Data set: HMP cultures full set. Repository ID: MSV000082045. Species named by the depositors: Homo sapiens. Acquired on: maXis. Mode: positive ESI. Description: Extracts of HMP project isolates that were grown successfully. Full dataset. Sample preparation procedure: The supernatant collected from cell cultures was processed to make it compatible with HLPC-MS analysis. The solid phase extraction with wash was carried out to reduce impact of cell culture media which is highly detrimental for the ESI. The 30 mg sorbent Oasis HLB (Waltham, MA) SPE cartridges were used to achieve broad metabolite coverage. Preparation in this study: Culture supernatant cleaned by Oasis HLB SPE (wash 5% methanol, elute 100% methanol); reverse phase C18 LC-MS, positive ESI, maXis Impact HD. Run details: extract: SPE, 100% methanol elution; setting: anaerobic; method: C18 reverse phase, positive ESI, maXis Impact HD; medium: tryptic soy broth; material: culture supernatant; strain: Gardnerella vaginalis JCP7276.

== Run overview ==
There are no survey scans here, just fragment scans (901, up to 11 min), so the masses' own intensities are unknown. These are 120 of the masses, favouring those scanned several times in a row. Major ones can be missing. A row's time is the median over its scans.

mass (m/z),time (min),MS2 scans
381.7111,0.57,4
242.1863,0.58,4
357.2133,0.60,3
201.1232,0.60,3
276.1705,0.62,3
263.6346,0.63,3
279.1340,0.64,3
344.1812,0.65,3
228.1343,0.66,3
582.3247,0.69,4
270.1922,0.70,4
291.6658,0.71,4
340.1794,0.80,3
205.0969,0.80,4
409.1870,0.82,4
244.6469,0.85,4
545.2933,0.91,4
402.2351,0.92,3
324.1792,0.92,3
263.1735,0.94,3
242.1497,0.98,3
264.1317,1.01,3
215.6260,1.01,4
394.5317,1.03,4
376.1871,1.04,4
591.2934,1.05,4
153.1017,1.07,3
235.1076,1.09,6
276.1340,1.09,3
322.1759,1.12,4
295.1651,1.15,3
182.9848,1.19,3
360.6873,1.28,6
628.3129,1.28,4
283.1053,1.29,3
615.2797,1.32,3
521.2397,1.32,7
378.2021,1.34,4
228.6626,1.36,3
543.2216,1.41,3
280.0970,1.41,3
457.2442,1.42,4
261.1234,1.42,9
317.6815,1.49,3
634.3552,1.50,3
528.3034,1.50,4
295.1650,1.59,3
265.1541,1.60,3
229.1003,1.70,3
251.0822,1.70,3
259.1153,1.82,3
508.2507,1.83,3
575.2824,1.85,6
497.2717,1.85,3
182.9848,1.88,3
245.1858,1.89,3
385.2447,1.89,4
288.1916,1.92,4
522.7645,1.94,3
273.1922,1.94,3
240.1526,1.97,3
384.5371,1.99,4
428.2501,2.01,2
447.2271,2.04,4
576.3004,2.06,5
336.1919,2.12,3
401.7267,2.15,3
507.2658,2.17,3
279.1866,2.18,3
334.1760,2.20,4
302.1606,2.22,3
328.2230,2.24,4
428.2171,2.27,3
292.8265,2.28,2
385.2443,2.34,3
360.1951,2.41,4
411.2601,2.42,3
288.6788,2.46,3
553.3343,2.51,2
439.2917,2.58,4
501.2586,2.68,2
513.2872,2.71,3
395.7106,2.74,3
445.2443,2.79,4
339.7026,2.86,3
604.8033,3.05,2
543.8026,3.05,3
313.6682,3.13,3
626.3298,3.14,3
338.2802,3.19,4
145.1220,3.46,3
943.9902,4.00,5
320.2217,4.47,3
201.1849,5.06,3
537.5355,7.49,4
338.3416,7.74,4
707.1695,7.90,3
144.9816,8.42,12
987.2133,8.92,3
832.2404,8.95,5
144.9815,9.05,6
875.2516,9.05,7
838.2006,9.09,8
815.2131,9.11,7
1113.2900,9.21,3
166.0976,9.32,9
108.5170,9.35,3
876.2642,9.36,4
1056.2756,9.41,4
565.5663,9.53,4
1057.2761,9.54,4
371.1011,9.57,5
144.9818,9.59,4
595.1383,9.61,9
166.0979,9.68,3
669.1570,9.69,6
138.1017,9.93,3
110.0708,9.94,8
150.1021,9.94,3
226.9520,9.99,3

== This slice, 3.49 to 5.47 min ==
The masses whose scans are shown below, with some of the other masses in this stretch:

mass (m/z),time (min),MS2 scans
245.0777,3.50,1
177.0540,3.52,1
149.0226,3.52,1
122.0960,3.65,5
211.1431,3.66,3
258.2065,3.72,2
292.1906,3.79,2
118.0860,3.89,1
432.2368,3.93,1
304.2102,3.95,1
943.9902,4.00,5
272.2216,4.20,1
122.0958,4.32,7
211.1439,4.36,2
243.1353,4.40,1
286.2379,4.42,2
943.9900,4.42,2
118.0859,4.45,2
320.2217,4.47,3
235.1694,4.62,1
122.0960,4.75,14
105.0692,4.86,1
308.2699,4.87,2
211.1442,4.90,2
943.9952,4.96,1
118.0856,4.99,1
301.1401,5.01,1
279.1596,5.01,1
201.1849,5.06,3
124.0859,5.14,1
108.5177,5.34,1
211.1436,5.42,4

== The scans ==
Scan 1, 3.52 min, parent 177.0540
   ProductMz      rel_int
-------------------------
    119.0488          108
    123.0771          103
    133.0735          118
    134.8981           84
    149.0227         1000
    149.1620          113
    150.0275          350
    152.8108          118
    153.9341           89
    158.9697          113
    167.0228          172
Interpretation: Tentatively Monoethyl phthalate, CCOC(=O)c1ccccc1C(=O)O (C10H10O4, [M+H-H2O]+). A better scan would help confirm this. Confidence 0.70.
Fragment ions:
119.0488: C8H7O+ loss of C2H2O2
149.0227: C8H5O3+ loss of C2H4
Ranked candidates for C10H10O4 [M+H-H2O]+:
70% Monoethyl phthalate, CCOC(=O)c1ccccc1C(=O)O
30% none of these

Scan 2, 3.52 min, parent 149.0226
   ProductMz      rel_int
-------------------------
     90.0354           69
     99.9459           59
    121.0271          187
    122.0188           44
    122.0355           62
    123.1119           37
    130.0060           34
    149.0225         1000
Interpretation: Ion formula C8H5O3+; adduct and structure open. A better scan would help confirm this.

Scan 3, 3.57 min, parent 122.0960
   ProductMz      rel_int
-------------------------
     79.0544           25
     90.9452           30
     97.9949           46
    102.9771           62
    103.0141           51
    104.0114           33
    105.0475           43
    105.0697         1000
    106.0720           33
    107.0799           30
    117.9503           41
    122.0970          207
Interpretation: Ion formula C8H12N+; adduct and structure open. Confidence 0.97. Class: Benzene and substituted derivatives. A better scan would help confirm this.
Fragment ions:
105.0697: C8H9+ loss of NH3
122.0970: precursor

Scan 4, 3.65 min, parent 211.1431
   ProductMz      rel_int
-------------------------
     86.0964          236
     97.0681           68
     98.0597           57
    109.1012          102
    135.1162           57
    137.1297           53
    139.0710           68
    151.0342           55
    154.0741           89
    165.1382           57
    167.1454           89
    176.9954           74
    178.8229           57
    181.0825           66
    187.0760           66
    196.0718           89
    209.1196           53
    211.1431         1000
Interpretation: Best ion formula, uncertain: C11H19N2O2+.

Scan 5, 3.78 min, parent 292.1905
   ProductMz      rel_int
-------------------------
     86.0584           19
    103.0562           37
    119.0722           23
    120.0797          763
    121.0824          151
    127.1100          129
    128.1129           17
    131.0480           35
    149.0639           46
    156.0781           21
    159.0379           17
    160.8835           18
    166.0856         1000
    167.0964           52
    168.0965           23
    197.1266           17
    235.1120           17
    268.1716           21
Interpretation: Likely Phe-C8:0, CCCCCCCC(=O)NC(Cc1ccccc1)C(=O)O or a close isomer (C17H25NO3, [M+H]+). A better scan would help confirm this. Confidence 0.70.
Fragment ions:
120.0797: C8H10N+
166.0856: C9H12NO2+
Ranked candidates for C17H25NO3 [M+H]+:
38% Phe-C8:0, CCCCCCCC(=O)NC(Cc1ccccc1)C(=O)O
62% none of these

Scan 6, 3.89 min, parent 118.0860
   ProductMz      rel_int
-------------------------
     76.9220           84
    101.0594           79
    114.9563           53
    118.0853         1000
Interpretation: Ion formula C5H12NO2+; adduct and structure open.

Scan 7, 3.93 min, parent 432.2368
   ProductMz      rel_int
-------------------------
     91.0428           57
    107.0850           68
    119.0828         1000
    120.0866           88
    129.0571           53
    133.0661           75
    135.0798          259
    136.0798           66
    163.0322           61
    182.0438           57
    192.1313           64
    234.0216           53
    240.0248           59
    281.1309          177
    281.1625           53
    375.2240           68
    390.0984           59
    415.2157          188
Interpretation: Ion formula C24H34NO6+; adduct and structure open. Some main peaks are unassigned, so the spectrum may be mixed.

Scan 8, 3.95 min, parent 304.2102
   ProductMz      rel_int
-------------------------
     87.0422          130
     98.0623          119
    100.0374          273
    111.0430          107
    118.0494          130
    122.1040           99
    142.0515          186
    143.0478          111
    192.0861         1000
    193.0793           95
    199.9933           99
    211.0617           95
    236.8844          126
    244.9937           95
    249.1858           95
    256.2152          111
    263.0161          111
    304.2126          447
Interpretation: Ion C15H30NO5+, likely [M+H]+ of C15H29NO5; structure open. A better scan would help confirm this. Confidence 0.75.
Fragment ions:
111.0430: C6H7O2+
118.0494: C4H8NO3+
143.0478: C10H7O+
192.0861: C7H14NO5+
304.2126: precursor

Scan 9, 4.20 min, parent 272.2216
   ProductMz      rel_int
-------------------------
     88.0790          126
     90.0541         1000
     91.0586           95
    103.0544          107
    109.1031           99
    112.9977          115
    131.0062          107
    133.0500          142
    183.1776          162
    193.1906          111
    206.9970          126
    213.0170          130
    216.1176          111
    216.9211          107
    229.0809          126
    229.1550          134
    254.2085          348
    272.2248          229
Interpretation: Ion C15H30NO3+, likely [M+H]+ of C15H29NO3; structure open.

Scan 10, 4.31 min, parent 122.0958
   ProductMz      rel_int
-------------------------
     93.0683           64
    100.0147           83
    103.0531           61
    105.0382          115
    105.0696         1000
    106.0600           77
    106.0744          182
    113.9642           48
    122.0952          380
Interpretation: Ion formula C8H12N+; adduct and structure open. A better scan would help confirm this. Confidence 0.96.
Fragment ions:
93.0683: C7H9+ loss of CH3N
105.0696: C8H9+ loss of NH3
122.0952: precursor

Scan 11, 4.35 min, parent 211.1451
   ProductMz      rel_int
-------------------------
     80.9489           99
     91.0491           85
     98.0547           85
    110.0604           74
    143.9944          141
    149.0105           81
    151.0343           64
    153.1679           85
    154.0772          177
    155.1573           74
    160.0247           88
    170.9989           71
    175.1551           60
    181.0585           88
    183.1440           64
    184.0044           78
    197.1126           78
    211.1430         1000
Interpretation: Ion formula C11H19N2O2+; adduct and structure open. A better scan would help confirm this.

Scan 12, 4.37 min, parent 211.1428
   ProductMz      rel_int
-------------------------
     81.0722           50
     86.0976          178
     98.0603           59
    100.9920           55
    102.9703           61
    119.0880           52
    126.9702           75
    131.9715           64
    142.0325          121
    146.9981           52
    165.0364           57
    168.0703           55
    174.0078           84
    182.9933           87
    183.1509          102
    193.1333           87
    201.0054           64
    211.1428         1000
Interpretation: Ion formula C11H19N2O2+; adduct and structure open. A better scan would help confirm this.

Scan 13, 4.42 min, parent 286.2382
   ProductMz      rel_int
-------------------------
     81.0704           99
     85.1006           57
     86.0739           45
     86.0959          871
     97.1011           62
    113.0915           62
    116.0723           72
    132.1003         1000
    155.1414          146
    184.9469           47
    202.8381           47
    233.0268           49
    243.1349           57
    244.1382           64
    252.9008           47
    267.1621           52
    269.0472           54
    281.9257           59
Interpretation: Ion C16H32NO3+, likely [M+H]+ of C16H31NO3; structure open. A better scan would help confirm this. Confidence 0.74.
Fragment ions:
81.0704: C6H9+
85.1006: C6H13+
86.0959: C5H12N+
97.1011: C7H13+
132.1003: C6H14NO2+
155.1414: C10H19O+

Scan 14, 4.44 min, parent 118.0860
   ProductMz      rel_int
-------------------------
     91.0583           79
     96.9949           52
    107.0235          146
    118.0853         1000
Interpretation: Ion formula C5H12NO2+; adduct and structure open.

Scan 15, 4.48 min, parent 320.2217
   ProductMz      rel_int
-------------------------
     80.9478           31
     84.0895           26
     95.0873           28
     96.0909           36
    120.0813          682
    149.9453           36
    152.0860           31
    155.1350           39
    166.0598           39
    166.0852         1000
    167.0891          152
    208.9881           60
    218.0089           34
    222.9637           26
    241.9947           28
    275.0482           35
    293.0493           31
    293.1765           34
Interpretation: Likely Phe-C10:0, CCCCCCCCCC(=O)NC(Cc1ccccc1)C(=O)O or a close isomer (C19H29NO3, [M+H]+). A better scan would help confirm this. Confidence 0.74.
Fragment ions:
120.0813: C8H10N+
166.0852: C9H12NO2+
Ranked candidates for C19H29NO3 [M+H]+:
35% Phe-C10:0, CCCCCCCCCC(=O)NC(Cc1ccccc1)C(=O)O
3% 2-(3,7-dimethyloctanoylamino)-3-phenylpropanoic acid, CC(C)CCCC(C)CC(=O)NC(Cc1ccccc1)C(=O)O
62% none of these

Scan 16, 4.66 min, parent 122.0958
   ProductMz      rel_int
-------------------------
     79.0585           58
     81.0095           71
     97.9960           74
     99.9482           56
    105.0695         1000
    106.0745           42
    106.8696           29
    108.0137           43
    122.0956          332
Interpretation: Ion formula C8H12N+; adduct and structure open. A better scan would help confirm this. Confidence 0.97.
Fragment ions:
105.0695: C8H9+ loss of NH3
122.0956: precursor

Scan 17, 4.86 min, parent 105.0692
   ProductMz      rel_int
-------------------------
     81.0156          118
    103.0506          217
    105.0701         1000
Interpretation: Ion formula C8H9+; adduct and structure open. A better scan would help confirm this.

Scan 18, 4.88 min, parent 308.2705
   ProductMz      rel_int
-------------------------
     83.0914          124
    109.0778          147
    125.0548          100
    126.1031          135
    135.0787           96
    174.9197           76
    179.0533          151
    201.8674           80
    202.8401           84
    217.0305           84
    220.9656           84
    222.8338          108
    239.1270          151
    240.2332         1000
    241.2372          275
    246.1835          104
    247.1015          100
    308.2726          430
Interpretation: Best ion formula, uncertain: C18H34N3O+. A better scan would help confirm this. Confidence 0.73.
Fragment ions:
126.1031: C6H12N3+
240.2332: C15H30NO+ loss of C3H4N2
Ranked candidates for C18H33N3O [M+H]+:
24% N-(3-imidazol-1-ylpropyl)dodecanamide, CCCCCCCCCCCC(=O)NCCCn1ccnc1
76% none of these

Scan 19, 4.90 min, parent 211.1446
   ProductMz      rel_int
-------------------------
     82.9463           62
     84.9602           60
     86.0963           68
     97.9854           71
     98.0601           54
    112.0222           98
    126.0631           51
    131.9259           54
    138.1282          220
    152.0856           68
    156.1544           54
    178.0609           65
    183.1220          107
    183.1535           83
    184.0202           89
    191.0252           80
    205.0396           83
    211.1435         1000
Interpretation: Tentatively Cyclo(proline-leucine), CC(C)CC1NC(=O)C2CCCN2C1=O or a related isomer (C11H18N2O2, [M+H]+).

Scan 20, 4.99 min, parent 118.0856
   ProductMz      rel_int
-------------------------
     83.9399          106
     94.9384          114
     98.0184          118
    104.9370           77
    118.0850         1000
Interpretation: Best ion formula, uncertain: C5H12NO2+.

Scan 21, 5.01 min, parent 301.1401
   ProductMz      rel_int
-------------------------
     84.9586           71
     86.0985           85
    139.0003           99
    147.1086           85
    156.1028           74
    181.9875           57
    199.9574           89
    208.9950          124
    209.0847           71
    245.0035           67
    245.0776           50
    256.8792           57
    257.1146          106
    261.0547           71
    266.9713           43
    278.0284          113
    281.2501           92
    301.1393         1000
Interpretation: Best ion formula, uncertain: C16H22NaO4+. A better scan would help confirm this.

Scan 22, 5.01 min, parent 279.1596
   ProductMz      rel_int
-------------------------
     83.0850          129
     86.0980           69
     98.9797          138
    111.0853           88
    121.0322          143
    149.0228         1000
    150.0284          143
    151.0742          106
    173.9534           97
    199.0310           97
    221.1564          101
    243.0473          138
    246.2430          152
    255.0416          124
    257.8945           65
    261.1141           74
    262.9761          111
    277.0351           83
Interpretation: Ion C16H23O4+, likely [M+H]+ of C16H22O4; structure open. Confidence 0.89.
Fragment ions:
83.0850: C6H11+
149.0228: C8H5O3+
151.0742: C9H11O2+
Ranked candidates for C16H22O4 [M+H]+:
29% Dibutyl phthalate, CCCCOC(=O)c1ccccc1C(=O)OCCCC
71% none of these

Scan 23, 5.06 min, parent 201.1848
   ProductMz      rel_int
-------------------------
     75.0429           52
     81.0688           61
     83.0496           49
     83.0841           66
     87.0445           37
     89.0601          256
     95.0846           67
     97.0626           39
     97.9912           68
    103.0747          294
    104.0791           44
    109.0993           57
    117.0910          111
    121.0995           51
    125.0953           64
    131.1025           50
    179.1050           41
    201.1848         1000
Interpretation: Likely Dodecanoic acid, CCCCCCCCCCCC(=O)O or a close isomer (C12H24O2, [M+H]+). Confidence 0.81. Class: Fatty Acyls.
Fragment ions:
75.0429: C3H7O2+
81.0688: C6H9+
83.0496: C5H7O+
83.0841: C6H11+
87.0445: C4H7O2+
95.0846: C7H11+
103.0747: C5H11O2+ loss of C7H14
117.0910: C6H13O2+ loss of C6H12
201.1848: precursor
Ranked candidates for C12H24O2 [M+H]+:
46% Dodecanoic acid, CCCCCCCCCCCC(=O)O
11% Methyl undecanoate, CCCCCCCCCCC(=O)OC
43% none of these

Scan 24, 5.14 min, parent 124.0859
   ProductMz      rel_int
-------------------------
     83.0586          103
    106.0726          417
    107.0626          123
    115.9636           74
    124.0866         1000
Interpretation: Best ion formula, uncertain: C6H10N3+. A better scan would help confirm this.

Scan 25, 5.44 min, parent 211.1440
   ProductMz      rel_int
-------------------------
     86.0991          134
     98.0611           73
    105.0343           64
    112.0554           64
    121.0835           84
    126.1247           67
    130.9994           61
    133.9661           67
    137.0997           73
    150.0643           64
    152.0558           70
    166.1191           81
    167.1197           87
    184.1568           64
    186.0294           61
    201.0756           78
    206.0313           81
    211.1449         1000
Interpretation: Best ion formula, uncertain: C11H19N2O2+.

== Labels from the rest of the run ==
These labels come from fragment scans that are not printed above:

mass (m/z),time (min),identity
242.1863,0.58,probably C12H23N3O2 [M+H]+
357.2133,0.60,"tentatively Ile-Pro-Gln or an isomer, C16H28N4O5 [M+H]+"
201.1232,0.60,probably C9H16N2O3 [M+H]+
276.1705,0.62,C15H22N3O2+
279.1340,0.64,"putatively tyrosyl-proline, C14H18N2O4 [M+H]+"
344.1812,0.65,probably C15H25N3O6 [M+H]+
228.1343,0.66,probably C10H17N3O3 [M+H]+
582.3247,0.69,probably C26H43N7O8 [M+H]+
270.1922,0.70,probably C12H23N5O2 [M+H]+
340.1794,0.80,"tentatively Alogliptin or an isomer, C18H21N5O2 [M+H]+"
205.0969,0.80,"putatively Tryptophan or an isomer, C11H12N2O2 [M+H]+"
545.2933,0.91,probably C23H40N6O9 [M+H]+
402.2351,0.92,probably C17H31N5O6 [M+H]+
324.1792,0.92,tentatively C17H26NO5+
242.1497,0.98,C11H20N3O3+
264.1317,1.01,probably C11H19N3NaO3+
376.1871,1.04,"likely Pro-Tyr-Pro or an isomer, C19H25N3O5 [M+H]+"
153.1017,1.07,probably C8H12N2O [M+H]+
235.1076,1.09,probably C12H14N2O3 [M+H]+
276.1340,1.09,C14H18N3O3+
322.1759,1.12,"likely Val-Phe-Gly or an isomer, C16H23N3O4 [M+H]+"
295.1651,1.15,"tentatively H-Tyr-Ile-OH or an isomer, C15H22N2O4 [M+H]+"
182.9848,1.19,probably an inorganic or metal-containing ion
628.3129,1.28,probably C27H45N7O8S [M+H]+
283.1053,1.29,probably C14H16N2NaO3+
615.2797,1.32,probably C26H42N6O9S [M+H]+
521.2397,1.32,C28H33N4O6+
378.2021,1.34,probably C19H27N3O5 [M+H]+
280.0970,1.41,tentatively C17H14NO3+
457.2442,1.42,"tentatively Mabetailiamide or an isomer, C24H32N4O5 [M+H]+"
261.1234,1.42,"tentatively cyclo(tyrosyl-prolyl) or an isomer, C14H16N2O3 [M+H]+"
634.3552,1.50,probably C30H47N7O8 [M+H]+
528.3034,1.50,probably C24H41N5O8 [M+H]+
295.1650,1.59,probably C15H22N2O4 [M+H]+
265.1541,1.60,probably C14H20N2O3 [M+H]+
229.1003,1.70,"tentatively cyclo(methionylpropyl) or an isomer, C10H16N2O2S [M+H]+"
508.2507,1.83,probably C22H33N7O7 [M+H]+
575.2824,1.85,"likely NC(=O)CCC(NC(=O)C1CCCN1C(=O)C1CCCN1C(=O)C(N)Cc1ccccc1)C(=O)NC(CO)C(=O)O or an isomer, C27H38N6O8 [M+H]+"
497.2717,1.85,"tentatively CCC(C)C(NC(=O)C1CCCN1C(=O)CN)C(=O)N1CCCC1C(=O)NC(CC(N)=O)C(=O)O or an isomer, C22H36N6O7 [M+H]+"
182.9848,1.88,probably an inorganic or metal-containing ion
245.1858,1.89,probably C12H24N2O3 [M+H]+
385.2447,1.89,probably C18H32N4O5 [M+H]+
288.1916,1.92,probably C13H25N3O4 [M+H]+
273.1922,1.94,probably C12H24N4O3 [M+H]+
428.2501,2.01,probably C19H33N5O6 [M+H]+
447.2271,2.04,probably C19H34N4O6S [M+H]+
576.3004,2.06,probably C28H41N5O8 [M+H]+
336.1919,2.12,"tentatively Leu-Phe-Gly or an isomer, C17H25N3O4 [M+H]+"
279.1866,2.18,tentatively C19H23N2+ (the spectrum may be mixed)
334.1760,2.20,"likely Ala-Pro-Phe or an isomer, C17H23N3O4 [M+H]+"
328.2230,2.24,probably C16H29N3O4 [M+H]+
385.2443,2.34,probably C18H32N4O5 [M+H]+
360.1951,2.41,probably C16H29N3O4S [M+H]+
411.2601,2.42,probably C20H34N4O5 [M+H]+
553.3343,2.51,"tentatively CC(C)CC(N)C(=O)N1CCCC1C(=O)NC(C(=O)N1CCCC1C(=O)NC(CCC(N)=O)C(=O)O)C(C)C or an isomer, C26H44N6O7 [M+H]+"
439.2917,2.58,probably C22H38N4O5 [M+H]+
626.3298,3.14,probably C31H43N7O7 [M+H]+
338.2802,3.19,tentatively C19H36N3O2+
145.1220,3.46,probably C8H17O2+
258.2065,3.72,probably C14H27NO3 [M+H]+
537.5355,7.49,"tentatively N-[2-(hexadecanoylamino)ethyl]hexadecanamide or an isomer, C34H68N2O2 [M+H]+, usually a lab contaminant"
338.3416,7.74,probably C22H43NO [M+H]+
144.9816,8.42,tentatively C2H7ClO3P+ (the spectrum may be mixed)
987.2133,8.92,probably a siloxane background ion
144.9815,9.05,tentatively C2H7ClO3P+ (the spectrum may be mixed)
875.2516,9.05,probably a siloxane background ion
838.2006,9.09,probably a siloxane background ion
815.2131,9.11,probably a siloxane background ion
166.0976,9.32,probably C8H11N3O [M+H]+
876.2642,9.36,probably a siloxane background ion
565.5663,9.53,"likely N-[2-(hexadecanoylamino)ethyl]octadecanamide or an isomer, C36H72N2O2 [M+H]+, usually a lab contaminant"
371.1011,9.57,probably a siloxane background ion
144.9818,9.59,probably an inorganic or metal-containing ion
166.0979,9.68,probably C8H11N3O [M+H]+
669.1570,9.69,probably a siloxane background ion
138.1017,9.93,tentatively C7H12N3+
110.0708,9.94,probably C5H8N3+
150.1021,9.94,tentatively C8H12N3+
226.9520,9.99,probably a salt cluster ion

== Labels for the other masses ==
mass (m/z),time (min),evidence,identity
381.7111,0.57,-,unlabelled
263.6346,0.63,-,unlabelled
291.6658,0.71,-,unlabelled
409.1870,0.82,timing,probably [2M+H]+ of the molecule that gives 205.0969 (putatively Tryptophan or an isomer)
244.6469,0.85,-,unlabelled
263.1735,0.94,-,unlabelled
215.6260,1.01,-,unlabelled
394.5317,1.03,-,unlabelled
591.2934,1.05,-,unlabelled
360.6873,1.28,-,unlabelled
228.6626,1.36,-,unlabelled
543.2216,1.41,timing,probably [2M+Na]+ of the molecule that gives 261.1234 (tentatively cyclo(tyrosyl-prolyl) or an isomer)
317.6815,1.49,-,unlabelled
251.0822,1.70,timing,probably [M+Na]+ of the molecule that gives 229.1003 (tentatively cyclo(methionylpropyl) or an isomer)
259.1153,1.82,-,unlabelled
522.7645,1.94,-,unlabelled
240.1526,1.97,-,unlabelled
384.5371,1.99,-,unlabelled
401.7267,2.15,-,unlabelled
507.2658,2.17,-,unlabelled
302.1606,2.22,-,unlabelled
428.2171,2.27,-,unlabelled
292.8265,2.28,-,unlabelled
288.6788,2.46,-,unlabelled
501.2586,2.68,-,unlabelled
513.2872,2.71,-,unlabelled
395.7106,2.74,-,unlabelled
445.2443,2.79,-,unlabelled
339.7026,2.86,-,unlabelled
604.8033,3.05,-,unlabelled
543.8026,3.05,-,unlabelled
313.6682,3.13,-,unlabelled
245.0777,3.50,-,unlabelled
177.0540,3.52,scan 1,"tentatively Monoethyl phthalate, C10H10O4 [M+H-H2O]+, usually a lab contaminant"
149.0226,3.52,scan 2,probably C8H5O3+
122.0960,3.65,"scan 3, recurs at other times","probably C8H12N+ (perhaps background, or a peak's tail)"
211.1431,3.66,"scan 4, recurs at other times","tentatively C11H19N2O2+ (perhaps background, or a peak's tail)"
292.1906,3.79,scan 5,"likely Phe-C8:0 or an isomer, C17H25NO3 [M+H]+"
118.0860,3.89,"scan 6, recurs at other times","probably C5H12NO2+ (perhaps background, or a peak's tail)"
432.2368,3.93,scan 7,probably C24H34NO6+ (the spectrum may be mixed)
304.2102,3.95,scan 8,probably C15H29NO5 [M+H]+
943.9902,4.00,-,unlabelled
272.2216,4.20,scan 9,probably C15H29NO3 [M+H]+
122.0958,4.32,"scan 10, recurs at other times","probably C8H12N+ (perhaps background, or a peak's tail)"
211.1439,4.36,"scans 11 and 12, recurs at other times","probably C11H19N2O2+ (perhaps background, or a peak's tail)"
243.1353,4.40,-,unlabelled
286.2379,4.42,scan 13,probably C16H31NO3 [M+H]+
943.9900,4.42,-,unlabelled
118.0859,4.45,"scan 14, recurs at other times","probably C5H12NO2+ (perhaps background, or a peak's tail)"
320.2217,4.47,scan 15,"likely Phe-C10:0 or an isomer, C19H29NO3 [M+H]+"
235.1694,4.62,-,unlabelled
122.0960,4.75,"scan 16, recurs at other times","probably C8H12N+ (perhaps background, or a peak's tail)"
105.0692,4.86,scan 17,probably C8H9+
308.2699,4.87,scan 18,tentatively C18H34N3O+
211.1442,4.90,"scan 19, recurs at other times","tentatively Cyclo(proline-leucine) or an isomer, C11H18N2O2 [M+H]+ (perhaps background, or a peak's tail)"
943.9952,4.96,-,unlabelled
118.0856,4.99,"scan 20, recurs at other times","tentatively C5H12NO2+ (perhaps background, or a peak's tail)"
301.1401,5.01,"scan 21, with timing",probably [M+Na]+ of the molecule that gives 279.1596 (C16H22O4)
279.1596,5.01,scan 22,probably C16H22O4 [M+H]+
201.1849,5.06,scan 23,"likely Dodecanoic acid or an isomer, C12H24O2 [M+H]+"
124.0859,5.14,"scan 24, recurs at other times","tentatively C6H10N3+ (perhaps background, or a peak's tail)"
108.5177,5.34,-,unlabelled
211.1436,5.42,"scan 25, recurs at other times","tentatively C11H19N2O2+ (perhaps background, or a peak's tail)"
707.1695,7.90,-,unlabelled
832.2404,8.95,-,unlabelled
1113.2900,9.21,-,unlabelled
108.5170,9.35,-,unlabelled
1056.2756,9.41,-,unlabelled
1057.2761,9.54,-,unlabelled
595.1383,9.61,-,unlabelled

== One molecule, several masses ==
- At 0.80 min, 2 masses probably come from one molecule, putatively Tryptophan or an isomer (C11H12N2O2): 205.0969 [M+H]+ and 409.1870 [2M+H]+.
- At 1.42 min, 2 masses probably come from one molecule, tentatively cyclo(tyrosyl-prolyl) or an isomer (C14H16N2O3): 261.1234 [M+H]+ and 543.2216 [2M+Na]+.
- At 1.70 min, 2 masses probably come from one molecule, tentatively cyclo(methionylpropyl) or an isomer (C10H16N2O2S): 229.1003 [M+H]+ and 251.0822 [M+Na]+.
- At 5.01 min, 2 masses probably come from one molecule, C16H22O4: 279.1596 [M+H]+ and 301.1401 [M+Na]+.